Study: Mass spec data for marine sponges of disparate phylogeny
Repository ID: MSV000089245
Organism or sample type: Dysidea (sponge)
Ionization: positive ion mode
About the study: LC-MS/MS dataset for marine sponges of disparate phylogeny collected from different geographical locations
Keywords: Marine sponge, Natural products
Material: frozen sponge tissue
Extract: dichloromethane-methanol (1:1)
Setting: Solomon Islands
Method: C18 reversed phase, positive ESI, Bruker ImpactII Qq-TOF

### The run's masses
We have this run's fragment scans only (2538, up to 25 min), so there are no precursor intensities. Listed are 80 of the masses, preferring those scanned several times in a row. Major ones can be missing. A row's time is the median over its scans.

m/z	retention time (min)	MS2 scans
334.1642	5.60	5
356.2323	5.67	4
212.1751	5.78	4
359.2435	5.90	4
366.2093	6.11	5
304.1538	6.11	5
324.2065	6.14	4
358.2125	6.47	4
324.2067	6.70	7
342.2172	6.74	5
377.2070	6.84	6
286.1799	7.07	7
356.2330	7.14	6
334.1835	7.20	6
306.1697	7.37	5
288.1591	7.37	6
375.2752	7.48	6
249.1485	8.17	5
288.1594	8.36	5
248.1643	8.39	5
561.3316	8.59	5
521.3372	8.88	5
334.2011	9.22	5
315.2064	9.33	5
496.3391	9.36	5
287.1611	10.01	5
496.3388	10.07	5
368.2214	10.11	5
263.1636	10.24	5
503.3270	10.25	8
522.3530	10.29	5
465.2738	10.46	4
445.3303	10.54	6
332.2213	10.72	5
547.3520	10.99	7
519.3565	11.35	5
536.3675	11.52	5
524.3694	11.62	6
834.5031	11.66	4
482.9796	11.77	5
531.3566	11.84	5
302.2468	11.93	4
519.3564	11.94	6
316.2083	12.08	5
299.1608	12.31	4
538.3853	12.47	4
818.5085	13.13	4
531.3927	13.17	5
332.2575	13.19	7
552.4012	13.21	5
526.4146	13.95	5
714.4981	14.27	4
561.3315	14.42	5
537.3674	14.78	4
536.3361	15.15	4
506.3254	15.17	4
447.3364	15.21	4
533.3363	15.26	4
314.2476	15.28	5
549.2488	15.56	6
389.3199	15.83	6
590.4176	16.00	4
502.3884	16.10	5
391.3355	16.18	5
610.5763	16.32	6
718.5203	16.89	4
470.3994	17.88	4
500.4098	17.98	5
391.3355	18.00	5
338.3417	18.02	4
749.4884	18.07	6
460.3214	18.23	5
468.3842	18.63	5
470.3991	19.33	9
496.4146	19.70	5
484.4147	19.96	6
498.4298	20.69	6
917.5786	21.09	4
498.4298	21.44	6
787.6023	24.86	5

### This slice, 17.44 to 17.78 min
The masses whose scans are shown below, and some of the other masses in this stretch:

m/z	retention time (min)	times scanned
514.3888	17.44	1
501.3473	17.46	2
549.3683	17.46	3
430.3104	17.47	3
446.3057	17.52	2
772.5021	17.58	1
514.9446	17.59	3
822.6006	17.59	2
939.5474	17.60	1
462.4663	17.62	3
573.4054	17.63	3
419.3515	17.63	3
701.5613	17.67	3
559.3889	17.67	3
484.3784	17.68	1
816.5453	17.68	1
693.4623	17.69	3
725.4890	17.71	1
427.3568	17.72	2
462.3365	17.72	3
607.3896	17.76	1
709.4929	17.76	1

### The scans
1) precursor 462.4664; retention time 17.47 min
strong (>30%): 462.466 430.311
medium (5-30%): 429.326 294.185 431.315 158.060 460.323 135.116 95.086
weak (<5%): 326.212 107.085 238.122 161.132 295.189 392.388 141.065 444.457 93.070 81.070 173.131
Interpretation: Small ions: 161.132 C12H17+, 141.065 C6H9N2O2+, 107.085 C8H11+, 95.086 C7H11+, 93.070 C7H9+.

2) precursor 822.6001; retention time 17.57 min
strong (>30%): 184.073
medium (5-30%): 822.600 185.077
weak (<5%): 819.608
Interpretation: Ion formula C47H85NO8P+; adduct and structure open. Confidence 0.99. Class: Glycerophospholipids.

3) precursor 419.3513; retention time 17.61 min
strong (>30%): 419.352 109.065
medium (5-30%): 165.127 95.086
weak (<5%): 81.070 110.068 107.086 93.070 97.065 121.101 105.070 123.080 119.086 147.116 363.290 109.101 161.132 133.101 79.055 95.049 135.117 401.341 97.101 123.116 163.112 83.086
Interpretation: Assigned ions: 165.127 C11H17O+, 109.065 C7H9O+, 107.086 C8H11+, 95.086 C7H11+, 93.070 C7H9+, 81.070 C6H9+. Ion formula C27H47O3+; adduct and structure open. Confidence 0.99.

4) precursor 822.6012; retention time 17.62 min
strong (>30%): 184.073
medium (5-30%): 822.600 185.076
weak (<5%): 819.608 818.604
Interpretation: Ion formula C47H85NO8P+; adduct and structure open. Confidence 0.99. Class: Glycerophospholipids.

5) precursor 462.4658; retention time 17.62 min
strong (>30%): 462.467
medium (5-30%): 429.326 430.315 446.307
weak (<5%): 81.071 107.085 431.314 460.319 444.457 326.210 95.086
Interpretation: Assigned ions: 107.085 C8H11+, 81.071 C6H9+. Tentative composition C31H60NO+.

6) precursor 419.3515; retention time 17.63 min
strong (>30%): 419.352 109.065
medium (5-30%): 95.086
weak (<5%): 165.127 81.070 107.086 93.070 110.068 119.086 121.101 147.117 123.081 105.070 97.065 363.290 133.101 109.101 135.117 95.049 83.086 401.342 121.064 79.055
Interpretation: Fragments: 165.127 C11H17O+, 109.065 C7H9O+, 107.086 C8H11+, 95.086 C7H11+, 93.070 C7H9+, 81.070 C6H9+. Ion formula C27H47O3+; adduct and structure open. Confidence 0.99.

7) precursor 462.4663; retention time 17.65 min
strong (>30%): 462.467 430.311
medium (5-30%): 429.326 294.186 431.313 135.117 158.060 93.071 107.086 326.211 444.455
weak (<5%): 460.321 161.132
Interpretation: Precursor loses H2O to 444.455. Small ions: 161.132 C12H17+, 107.086 C8H11+.

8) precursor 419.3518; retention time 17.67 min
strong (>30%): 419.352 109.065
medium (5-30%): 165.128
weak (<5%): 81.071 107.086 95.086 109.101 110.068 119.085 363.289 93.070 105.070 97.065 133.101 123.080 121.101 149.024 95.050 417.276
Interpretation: Peaks explained: 165.128 C11H17O+, 109.065 C7H9O+. Ion formula C27H47O3+; adduct and structure open. Confidence 0.99.

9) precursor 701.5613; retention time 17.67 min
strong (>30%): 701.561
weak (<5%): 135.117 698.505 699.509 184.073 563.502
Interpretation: [M+H]+ of SM 34:2;O2, C39H77N2O6P (rule-based lipid annotation).

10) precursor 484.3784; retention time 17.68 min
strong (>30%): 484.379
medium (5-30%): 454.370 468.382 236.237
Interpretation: Tentative composition C31H50NO3+.

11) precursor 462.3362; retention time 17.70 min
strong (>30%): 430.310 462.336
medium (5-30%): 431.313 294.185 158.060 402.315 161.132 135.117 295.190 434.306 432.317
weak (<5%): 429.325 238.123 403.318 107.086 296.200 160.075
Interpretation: Tentative composition C31H44NO2+. Confidence 0.51.

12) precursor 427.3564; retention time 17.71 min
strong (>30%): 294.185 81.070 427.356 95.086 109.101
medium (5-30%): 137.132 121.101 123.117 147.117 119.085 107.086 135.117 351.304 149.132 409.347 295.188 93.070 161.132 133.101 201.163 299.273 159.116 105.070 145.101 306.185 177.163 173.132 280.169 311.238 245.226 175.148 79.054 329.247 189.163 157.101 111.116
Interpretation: Assigned ions: 137.132 C10H17+, 109.101 C8H13+, 95.086 C7H11+, 81.070 C6H9+. Ion formula C29H47O2+; adduct and structure open. Confidence 0.97.

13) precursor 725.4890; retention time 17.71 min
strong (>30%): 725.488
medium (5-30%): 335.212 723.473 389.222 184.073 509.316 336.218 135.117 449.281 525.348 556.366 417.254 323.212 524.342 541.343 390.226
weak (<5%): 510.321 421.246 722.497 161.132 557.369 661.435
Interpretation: Small ions: 161.132 C12H17+.

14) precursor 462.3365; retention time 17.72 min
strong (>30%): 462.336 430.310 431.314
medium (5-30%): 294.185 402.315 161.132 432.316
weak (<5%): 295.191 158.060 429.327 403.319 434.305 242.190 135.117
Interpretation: Tentative composition C31H44NO2+. Confidence 0.51.

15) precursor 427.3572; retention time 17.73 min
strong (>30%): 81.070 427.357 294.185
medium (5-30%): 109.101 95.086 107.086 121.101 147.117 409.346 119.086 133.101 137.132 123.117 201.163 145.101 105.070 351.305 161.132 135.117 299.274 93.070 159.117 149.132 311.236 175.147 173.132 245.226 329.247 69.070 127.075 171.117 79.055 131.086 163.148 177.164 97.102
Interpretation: Fragments: 109.101 C8H13+, 107.086 C8H11+, 95.086 C7H11+, 81.070 C6H9+. Ion formula C29H47O2+; adduct and structure open. Confidence 0.97.

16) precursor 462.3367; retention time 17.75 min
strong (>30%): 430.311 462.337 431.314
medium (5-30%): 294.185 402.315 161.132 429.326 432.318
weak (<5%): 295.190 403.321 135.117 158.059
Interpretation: Fragment formulas: 430.311 C30H40NO+, 402.315 C29H40N+, 294.185 C20H24NO+, 161.132 C12H17+. Tentative composition C31H44NO2+. Confidence 0.51.

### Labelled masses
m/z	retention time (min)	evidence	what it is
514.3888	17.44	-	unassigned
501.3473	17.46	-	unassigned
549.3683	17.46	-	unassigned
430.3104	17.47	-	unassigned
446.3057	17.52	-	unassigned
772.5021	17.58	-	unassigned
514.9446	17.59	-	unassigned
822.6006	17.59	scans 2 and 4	C47H85NO8P+
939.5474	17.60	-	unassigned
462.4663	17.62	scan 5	tentatively C31H60NO+
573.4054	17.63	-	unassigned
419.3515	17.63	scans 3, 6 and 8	C27H47O3+
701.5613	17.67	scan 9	SM 34:2;O2, C39H77N2O6P [M+H]+
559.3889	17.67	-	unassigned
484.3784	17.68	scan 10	tentatively C31H50NO3+
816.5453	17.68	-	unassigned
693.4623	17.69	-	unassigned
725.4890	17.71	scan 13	unassigned
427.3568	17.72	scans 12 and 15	C29H47O2+
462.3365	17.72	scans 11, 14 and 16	tentatively C31H44NO2+
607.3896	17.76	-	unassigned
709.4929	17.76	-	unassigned